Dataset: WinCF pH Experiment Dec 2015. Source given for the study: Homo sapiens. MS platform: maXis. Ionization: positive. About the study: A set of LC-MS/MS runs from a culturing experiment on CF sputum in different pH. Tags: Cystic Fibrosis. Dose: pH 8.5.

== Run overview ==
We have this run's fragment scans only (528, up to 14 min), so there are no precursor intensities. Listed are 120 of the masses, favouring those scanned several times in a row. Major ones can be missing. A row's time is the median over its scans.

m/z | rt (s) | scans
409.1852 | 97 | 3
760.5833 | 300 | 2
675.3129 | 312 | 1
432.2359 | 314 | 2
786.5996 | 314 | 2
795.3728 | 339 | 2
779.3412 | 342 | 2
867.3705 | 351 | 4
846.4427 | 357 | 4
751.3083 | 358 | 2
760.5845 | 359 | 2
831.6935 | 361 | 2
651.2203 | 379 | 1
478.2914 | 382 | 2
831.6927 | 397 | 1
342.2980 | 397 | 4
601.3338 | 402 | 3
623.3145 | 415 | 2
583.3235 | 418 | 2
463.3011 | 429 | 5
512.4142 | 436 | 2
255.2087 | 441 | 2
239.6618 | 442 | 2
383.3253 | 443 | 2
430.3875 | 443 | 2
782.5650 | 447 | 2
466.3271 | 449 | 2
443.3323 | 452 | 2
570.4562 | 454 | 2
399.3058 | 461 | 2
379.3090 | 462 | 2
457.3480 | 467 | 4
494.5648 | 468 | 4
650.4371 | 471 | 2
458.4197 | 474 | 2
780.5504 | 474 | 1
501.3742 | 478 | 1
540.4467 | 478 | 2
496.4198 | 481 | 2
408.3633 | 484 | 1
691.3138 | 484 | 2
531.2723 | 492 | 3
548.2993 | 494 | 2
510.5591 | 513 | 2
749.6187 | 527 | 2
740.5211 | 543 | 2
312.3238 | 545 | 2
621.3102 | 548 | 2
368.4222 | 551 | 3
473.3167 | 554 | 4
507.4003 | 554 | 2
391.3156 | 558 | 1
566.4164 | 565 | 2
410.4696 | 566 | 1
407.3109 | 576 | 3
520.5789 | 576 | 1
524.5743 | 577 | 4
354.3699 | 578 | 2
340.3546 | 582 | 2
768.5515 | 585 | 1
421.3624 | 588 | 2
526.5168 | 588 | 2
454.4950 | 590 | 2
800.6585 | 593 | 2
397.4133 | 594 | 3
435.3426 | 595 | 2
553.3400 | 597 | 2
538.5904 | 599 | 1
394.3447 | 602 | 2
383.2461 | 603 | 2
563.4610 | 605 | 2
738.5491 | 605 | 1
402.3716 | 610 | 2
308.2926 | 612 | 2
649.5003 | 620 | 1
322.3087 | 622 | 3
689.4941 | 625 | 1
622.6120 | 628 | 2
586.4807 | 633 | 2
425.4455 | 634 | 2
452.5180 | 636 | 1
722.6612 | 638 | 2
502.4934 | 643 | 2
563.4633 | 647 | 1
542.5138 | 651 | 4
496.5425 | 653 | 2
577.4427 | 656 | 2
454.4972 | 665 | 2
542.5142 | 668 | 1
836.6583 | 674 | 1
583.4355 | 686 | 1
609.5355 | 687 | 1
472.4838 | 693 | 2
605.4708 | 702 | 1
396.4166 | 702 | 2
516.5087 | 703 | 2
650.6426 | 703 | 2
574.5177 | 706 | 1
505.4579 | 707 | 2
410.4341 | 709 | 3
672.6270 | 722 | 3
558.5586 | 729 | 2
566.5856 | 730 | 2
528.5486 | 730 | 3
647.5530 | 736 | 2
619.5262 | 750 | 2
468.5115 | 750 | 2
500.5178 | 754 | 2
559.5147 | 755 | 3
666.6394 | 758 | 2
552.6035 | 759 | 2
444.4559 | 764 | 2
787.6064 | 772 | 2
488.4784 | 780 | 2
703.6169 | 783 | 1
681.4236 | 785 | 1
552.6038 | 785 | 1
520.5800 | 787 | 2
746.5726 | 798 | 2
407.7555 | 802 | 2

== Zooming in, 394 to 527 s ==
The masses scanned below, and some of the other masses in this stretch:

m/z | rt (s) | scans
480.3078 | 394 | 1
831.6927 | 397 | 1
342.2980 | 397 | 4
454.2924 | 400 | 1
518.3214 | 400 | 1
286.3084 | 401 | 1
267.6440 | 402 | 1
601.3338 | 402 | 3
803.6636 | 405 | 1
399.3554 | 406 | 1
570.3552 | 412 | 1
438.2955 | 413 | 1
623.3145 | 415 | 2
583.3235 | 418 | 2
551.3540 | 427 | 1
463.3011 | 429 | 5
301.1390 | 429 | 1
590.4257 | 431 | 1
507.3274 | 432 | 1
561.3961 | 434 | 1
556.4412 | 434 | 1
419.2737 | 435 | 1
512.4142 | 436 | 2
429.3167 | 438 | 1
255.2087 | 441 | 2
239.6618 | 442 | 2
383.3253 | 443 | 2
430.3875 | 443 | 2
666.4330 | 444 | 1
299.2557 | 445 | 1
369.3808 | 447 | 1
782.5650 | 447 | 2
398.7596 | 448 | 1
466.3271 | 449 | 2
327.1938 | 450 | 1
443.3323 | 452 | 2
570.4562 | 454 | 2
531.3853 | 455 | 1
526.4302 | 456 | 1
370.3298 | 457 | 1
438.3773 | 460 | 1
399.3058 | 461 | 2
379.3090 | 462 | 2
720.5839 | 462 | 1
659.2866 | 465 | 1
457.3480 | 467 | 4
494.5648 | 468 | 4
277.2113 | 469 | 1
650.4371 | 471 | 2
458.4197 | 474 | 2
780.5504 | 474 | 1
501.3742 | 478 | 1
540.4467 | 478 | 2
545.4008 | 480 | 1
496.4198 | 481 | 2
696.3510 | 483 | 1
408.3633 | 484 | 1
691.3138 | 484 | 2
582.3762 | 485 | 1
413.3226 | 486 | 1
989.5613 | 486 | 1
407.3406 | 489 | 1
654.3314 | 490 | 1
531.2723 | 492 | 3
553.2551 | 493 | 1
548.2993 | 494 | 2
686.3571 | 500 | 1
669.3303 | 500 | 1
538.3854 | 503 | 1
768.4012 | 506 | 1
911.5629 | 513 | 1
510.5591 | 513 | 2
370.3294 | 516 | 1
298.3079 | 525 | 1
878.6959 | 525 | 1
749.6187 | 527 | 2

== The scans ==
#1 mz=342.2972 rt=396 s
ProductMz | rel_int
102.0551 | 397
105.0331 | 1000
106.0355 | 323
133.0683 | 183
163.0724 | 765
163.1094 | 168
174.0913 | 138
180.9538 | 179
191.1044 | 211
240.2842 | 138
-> Best ion formula, uncertain: C20H40NO3+. A better scan would help confirm this. Much of the strong signal is not assigned to this ion.

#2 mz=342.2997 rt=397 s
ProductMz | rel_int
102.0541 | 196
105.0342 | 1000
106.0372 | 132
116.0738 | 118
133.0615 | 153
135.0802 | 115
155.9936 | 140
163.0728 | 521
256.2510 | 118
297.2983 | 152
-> Best ion formula, uncertain: C20H40NO3+. Much of the strong signal is not assigned to this ion.

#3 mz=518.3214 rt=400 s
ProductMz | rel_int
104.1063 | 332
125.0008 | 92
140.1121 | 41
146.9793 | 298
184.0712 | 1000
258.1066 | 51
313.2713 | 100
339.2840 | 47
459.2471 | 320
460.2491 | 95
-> Composition C24H50NNaO7P+; not identified further. Confidence 0.97. Likely class: Glycerophospholipids.
Assigned peaks: 459.2471 C21H41NaO7P+ (loss of C3H9N) | 339.2840 C19H40NaO3+ | 313.2713 C19H37O3+ | 104.1063 C5H14NO+

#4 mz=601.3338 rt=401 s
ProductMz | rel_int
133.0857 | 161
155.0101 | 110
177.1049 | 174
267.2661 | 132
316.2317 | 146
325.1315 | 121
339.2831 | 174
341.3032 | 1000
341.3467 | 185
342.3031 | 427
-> Likely the lipid LPI 18:0 (C27H53O12P, [M+H]+). Confidence 0.74.
Assigned peaks: 341.3032 C21H41O3+ | 267.2661 C18H35O+ | 155.0101 C3H8O5P+ | 133.0857 C6H13O3+

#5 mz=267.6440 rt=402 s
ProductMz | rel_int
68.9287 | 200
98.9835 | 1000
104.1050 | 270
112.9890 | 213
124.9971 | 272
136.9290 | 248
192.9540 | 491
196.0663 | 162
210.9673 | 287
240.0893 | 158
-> Formula: undetermined. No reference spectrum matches.

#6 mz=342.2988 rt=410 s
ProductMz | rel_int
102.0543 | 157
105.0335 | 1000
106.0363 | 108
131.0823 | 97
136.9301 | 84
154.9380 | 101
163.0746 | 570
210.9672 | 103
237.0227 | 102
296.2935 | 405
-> Best ion formula, uncertain: C20H40NO3+. Confidence 0.89.
Assigned peaks: 296.2935 C19H38NO+ (loss of CH2O2) | 105.0335 C7H5O+ | 102.0543 C4H8NO2+
Chance of each structure for C20H39NO3 [M+H]+: 10% 2-acetamidooctadecanoic acid, CCCCCCCCCCCCCCCCC(NC(C)=O)C(=O)O | 90% none of these

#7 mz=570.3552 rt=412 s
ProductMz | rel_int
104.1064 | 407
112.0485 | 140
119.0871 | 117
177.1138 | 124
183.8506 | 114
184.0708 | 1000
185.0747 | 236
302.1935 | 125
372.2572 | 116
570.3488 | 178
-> Lipid: LPC 22:5 (C30H52NO7P, [M+H]+). The chain is known only by its carbons and double bonds.
Assigned peaks: 570.3488 C30H53NO7P+ precursor | 104.1064 C5H14NO+

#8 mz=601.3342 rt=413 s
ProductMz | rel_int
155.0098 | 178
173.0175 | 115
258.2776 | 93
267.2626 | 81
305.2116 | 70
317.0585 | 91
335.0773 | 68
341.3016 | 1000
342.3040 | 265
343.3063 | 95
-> Tentatively the lipid LPI 18:0 (C27H53O12P, [M+H]+). Confidence 0.54.
Assigned peaks: 341.3016 C21H41O3+ | 305.2116 C19H29O3+ | 155.0098 C3H8O5P+

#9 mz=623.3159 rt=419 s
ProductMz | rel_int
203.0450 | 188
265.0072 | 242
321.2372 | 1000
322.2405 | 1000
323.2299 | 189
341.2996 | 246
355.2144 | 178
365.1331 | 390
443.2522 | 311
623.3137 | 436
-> Best ion formula, uncertain: C27H53NaO12P+. A better scan would help confirm this. Confidence 0.72.
Assigned peaks: 623.3137 C27H53NaO12P+ precursor | 443.2522 C21H41NaO6P+ | 321.2372 C18H34NaO3+ | 265.0072 C6H11NaO8P+

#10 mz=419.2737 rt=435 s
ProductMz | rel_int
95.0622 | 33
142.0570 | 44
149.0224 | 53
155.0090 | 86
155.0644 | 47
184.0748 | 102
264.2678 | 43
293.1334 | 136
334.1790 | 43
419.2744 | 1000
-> Formula: undetermined. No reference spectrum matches.

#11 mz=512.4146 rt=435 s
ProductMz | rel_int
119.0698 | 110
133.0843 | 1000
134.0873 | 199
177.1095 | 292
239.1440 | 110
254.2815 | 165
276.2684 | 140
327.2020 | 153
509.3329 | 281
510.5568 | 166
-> Best ion formula, uncertain: C26H58NO8+. Confidence 0.57.
Assigned peaks: 327.2020 C14H31O8+ | 276.2684 C19H34N+ | 254.2815 C17H36N+ | 133.0843 C6H13O3+ | 119.0698 C5H11O3+
Chance of each structure for C26H54O8 [M+NH4]+: 38% Dodecylheptaglycol, CCCCCCCCCCCCOCCOCCOCCOCCOCCOCCOCCO | 62% none of these

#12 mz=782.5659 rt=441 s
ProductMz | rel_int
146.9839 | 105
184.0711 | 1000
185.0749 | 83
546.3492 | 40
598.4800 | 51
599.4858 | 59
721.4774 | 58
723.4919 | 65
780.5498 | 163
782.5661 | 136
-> Best ion formula, uncertain: C44H81NO8P+. Confidence 0.70. Likely class: Glycerophospholipids.
Assigned peaks: 782.5661 C44H81NO8P+ precursor | 723.4919 C41H72O8P+ (loss of C3H9N) | 146.9839 C4H4O4P+

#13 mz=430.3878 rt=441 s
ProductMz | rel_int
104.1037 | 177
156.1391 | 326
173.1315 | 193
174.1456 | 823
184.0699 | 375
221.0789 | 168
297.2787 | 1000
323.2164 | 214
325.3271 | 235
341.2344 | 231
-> Small ions: 173.1315 C13H17+. Formula: undetermined. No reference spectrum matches.

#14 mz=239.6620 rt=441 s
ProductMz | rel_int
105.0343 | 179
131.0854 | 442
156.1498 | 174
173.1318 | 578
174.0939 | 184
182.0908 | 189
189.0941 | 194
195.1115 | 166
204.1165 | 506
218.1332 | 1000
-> Formula: undetermined. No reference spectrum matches.

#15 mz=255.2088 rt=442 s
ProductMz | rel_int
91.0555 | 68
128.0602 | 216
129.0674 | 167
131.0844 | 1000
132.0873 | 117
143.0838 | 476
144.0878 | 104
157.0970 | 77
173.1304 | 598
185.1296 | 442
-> Best ion formula, uncertain: C19H27+. A better scan would help confirm this. Much of the strong signal is not assigned to this ion.

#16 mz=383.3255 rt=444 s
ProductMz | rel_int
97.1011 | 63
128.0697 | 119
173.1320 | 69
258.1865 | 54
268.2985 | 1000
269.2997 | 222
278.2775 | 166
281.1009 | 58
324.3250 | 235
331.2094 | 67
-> Best ion formula, uncertain: C22H43N2O3+. A better scan would help confirm this. Confidence 0.80.
Assigned peaks: 324.3250 C21H42NO+ (loss of CHNO2) | 268.2985 C18H38N+ | 173.1320 C13H17+ | 128.0697 C6H10NO2+ | 97.1011 C7H13+

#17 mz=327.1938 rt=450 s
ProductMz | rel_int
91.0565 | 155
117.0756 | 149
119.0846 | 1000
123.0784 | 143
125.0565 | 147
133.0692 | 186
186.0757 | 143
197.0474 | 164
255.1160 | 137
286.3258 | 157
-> Best ion formula, uncertain: C21H27O3+. Much of the strong signal is not assigned to this ion.

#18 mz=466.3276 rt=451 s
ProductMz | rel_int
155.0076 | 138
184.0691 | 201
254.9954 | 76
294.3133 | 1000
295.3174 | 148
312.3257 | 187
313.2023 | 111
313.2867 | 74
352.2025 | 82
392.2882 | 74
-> Likely the lipid LPE O-18:1 (C23H48NO6P, [M+H]+). Confidence 0.74.
Assigned peaks: 392.2882 C20H43NO4P+ (loss of C3H6O2) | 312.3257 C20H42NO+ | 294.3133 C20H40N+

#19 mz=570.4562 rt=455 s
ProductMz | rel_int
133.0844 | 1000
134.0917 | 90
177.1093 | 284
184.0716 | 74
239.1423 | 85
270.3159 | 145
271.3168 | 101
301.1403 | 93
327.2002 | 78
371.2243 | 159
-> Best ion formula, uncertain: C29H64NO9+. Confidence 0.57.
Assigned peaks: 371.2243 C16H35O9+ | 327.2002 C14H31O8+ | 270.3159 C18H40N+ | 239.1423 C17H19O+ | 133.0844 C6H13O3+
Chance of each structure for C29H60O9 [M+NH4]+: 17% CCCCCCCCCCCCCOCCOCCOCCOCCOCCOCCOCCOCCO | 5% CC(C)CCCCCCCCCCOCCOCCOCCOCCOCCOCCOCCOCCO | 78% none of these

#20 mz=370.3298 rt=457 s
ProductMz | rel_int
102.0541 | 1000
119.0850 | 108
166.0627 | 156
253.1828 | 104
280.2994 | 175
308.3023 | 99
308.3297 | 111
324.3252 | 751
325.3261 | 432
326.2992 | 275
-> Composition C22H44NO3+; not identified further. Confidence 0.96.
Assigned peaks: 324.3252 C21H42NO+ (loss of CH2O2) | 308.3297 C21H42N+ (loss of CH2O3) | 280.2994 C19H38N+ (loss of C3H6O3) | 119.0850 C9H11+ | 102.0541 C4H8NO2+

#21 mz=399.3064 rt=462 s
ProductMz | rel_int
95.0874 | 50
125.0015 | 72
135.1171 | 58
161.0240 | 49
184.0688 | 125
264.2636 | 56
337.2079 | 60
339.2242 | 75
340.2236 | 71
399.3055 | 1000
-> Small ions: 135.1171 C10H15+. Formula: undetermined. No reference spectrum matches.

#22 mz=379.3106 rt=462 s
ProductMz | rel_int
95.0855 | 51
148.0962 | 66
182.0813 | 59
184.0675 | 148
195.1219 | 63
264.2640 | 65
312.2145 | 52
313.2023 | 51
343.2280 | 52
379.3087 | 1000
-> Small ions: 148.0962 C6H14NO3+, 95.0855 C7H11+. Formula: undetermined. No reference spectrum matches.

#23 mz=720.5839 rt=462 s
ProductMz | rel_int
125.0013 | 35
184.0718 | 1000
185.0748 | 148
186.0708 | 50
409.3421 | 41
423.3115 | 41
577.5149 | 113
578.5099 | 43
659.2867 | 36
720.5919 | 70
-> Level 3: PC O-32:0 | C40H82NO7P | [M+H]+. Only the total of carbons and double bonds is known.
Assigned peaks: 720.5919 C40H83NO7P+ precursor | 577.5149 C37H69O4+ | 409.3421 C22H50O4P+

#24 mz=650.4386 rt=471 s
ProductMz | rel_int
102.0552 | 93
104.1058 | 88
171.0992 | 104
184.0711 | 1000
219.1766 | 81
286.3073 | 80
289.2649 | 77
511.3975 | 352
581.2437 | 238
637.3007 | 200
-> Best ion formula, uncertain: C33H65NO9P+. A better scan would help confirm this. Confidence 0.67.
Assigned peaks: 511.3975 C30H55O6+ | 286.3073 C18H40NO+ | 104.1058 C5H14NO+ | 102.0552 C4H8NO2+

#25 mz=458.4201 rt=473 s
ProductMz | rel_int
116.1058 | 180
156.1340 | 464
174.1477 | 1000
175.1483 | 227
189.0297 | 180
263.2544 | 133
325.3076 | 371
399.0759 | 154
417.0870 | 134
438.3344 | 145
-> Best ion formula, uncertain: C27H56NO4+. A better scan would help confirm this. Confidence 0.68.
Assigned peaks: 325.3076 C21H41O2+ | 174.1477 C9H20NO2+ | 116.1058 C6H14NO+

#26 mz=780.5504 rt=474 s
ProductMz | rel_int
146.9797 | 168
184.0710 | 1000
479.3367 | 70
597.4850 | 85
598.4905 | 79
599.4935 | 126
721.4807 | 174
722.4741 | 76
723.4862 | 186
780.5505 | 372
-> Composition C44H79NO8P+; not identified further. Confidence 0.98. Likely class: Glycerophospholipids.
Assigned peaks: 780.5505 C44H79NO8P+ precursor | 722.4741 C40H69NO8P+ (loss of C4H10) | 721.4807 C41H70O8P+ (loss of C3H9N) | 598.4905 C35H69NO4P+

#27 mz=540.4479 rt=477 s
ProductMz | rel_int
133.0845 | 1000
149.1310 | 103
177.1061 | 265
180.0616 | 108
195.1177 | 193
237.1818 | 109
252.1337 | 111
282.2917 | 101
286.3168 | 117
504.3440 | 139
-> Best ion formula, uncertain: C28H62NO8+. A better scan would help confirm this. Confidence 0.72.
Assigned peaks: 149.1310 C11H17+
Chance of each structure for C28H58O8 [M+NH4]+: 27% CCCCCCCCCCCCCCOCCOCCOCCOCCOCCOCCOCCO | 3% CCCCCCCOCCOCCOCCOCCOCCOCCOCCOCCCCCCC | 3% CCCCCCCCOCCOCCOCCOCCOCCOCCOCCOCCCCCC | 3% CCCCCCCCCCOCCOCCOCCOCCOCCOCCOCCOCCCC | 64% none of these

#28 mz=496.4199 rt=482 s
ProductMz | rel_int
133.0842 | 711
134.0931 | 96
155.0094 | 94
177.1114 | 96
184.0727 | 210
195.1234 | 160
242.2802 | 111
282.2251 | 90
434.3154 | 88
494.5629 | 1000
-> Formula: undetermined. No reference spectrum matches.

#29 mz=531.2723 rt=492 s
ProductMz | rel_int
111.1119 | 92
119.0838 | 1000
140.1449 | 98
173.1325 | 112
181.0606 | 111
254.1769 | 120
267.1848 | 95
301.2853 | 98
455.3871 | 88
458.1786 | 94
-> Small ions: 173.1325 C13H17+. Formula: undetermined. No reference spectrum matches.

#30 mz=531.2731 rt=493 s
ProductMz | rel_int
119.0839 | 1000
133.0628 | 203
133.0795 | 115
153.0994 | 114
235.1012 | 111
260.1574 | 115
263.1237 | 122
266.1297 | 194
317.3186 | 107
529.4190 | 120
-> Formula: undetermined. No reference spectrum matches.

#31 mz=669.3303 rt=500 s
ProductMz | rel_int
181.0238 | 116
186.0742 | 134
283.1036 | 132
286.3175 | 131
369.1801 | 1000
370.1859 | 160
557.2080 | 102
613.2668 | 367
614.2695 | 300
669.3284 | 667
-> Mass differences fit C4H8 to 613.2668. Formula: undetermined. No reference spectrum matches.

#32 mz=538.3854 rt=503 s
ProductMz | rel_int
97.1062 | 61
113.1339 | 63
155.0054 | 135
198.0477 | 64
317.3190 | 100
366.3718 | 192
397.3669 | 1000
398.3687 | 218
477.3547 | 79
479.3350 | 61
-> Lipid: LPE 22:0 (C27H56NO7P, [M+H]+).
Assigned peaks: 397.3669 C25H49O3+ | 366.3718 C24H48NO+

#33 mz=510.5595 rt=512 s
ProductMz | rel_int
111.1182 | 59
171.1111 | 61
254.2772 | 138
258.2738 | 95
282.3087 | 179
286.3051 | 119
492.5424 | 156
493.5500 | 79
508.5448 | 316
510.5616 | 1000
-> Best ion formula, uncertain: C34H72NO+.

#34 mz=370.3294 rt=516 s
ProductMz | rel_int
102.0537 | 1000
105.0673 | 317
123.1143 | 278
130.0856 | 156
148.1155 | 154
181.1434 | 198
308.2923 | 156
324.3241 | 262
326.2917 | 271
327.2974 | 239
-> Best ion formula, uncertain: C22H44NO3+. Much of the strong signal is not assigned to this ion.

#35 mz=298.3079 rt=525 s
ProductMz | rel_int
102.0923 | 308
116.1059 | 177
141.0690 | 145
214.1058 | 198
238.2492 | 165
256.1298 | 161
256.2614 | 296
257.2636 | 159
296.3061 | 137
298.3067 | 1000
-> Mass differences fit C3H6 to 256.2614. Formula: undetermined. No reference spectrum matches.

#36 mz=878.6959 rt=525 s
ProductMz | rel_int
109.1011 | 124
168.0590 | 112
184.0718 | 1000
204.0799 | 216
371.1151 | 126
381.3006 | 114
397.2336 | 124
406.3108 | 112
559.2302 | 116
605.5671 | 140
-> Lipid: PC O-44:5 (C52H96NO7P, [M+H]+).
Assigned peaks: 605.5671 C43H73O+ | 406.3108 C28H40NO+ | 204.0799 C15H10N+ | 109.1011 C8H13+

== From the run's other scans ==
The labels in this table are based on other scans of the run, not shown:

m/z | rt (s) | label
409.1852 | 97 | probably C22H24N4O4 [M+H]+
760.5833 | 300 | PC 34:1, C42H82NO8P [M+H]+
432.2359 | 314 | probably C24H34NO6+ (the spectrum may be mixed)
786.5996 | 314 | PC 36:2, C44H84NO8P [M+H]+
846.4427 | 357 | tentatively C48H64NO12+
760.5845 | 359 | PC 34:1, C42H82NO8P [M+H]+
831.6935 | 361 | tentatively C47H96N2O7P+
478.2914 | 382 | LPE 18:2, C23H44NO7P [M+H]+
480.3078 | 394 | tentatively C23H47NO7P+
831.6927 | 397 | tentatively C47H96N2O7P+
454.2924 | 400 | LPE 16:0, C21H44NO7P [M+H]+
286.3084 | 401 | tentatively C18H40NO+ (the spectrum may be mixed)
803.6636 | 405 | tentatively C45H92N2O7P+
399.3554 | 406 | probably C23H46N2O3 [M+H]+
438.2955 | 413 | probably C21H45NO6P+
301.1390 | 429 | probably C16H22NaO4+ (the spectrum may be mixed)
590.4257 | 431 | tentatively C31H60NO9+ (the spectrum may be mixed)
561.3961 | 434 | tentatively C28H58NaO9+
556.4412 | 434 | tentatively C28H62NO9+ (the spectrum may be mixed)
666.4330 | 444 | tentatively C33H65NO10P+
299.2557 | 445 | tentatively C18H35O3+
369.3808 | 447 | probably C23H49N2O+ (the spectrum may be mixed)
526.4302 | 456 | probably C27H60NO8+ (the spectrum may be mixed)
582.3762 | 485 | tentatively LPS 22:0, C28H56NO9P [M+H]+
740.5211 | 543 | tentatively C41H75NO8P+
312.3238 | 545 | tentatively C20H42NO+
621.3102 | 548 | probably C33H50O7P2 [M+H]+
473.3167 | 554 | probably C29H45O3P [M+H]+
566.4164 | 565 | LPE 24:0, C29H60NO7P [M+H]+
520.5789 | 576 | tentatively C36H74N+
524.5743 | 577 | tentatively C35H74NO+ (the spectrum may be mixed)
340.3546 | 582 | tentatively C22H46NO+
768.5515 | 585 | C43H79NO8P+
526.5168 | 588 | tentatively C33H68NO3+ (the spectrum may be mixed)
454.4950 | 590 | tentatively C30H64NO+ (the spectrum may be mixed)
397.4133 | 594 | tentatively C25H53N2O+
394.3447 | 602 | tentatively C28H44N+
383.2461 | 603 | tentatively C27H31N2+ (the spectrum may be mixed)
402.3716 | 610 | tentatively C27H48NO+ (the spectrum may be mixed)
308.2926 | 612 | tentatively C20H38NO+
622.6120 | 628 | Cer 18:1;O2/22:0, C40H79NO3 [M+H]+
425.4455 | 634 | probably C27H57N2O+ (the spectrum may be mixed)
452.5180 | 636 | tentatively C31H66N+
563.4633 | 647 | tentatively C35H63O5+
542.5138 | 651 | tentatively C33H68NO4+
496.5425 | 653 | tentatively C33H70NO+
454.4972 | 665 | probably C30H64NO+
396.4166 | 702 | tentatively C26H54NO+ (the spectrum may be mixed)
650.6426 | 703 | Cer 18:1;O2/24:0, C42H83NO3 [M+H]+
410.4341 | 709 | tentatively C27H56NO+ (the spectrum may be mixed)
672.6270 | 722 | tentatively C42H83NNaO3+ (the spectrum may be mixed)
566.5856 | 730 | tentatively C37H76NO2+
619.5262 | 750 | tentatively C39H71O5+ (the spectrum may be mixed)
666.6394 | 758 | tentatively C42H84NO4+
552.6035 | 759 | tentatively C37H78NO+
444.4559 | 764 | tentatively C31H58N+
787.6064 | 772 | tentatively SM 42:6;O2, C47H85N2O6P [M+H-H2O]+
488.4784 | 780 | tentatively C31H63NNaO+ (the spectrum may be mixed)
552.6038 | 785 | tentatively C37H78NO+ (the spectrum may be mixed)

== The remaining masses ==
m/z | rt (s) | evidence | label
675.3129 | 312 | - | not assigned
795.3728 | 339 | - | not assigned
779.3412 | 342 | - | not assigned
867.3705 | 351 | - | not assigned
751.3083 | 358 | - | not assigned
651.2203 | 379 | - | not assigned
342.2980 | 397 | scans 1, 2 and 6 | tentatively C20H40NO3+ (the spectrum may be mixed)
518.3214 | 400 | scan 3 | C24H50NNaO7P+
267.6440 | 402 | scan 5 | not assigned
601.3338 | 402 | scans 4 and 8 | likely LPI 18:0, C27H53O12P [M+H]+
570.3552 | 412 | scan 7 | LPC 22:5, C30H52NO7P [M+H]+
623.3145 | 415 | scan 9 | tentatively C27H53NaO12P+
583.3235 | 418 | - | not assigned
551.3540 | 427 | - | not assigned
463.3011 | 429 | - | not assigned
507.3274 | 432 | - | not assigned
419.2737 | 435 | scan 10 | not assigned
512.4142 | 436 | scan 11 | tentatively C26H58NO8+
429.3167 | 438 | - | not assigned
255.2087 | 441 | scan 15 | tentatively C19H27+ (the spectrum may be mixed)
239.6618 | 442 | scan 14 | not assigned
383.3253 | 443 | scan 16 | tentatively C22H43N2O3+
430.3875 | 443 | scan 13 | not assigned
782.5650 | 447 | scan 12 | tentatively C44H81NO8P+
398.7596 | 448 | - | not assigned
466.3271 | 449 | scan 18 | likely LPE O-18:1, C23H48NO6P [M+H]+
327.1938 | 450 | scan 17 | tentatively C21H27O3+ (the spectrum may be mixed)
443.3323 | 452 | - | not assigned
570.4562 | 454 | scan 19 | tentatively C29H64NO9+
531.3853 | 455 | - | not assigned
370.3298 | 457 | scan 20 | C22H44NO3+
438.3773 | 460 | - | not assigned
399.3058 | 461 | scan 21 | not assigned
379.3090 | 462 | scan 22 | not assigned
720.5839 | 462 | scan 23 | PC O-32:0, C40H82NO7P [M+H]+
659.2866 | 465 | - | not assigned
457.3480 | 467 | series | likely an ethoxylated polymer, in a series 44.026 Da apart in neutral mass
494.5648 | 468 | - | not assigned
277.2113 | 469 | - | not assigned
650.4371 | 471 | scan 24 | tentatively C33H65NO9P+
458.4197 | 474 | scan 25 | tentatively C27H56NO4+
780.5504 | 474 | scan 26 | C44H79NO8P+
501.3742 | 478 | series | likely an ethoxylated polymer, in a series 44.026 Da apart in neutral mass
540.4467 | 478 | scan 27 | tentatively C28H62NO8+
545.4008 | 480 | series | likely an ethoxylated polymer, in a series 44.026 Da apart in neutral mass
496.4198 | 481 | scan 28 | not assigned
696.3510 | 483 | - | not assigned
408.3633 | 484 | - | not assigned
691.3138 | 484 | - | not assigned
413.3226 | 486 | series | likely an ethoxylated polymer, in a series 44.026 Da apart in neutral mass
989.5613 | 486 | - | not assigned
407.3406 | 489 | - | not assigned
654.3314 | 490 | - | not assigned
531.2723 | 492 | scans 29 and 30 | not assigned
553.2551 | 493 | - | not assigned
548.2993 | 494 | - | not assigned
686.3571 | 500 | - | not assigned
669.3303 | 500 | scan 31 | not assigned
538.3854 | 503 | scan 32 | LPE 22:0, C27H56NO7P [M+H]+
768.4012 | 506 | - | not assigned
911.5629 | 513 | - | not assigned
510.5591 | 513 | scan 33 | tentatively C34H72NO+
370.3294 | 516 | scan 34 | tentatively C22H44NO3+ (the spectrum may be mixed)
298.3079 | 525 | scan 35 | not assigned
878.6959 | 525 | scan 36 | PC O-44:5, C52H96NO7P [M+H]+
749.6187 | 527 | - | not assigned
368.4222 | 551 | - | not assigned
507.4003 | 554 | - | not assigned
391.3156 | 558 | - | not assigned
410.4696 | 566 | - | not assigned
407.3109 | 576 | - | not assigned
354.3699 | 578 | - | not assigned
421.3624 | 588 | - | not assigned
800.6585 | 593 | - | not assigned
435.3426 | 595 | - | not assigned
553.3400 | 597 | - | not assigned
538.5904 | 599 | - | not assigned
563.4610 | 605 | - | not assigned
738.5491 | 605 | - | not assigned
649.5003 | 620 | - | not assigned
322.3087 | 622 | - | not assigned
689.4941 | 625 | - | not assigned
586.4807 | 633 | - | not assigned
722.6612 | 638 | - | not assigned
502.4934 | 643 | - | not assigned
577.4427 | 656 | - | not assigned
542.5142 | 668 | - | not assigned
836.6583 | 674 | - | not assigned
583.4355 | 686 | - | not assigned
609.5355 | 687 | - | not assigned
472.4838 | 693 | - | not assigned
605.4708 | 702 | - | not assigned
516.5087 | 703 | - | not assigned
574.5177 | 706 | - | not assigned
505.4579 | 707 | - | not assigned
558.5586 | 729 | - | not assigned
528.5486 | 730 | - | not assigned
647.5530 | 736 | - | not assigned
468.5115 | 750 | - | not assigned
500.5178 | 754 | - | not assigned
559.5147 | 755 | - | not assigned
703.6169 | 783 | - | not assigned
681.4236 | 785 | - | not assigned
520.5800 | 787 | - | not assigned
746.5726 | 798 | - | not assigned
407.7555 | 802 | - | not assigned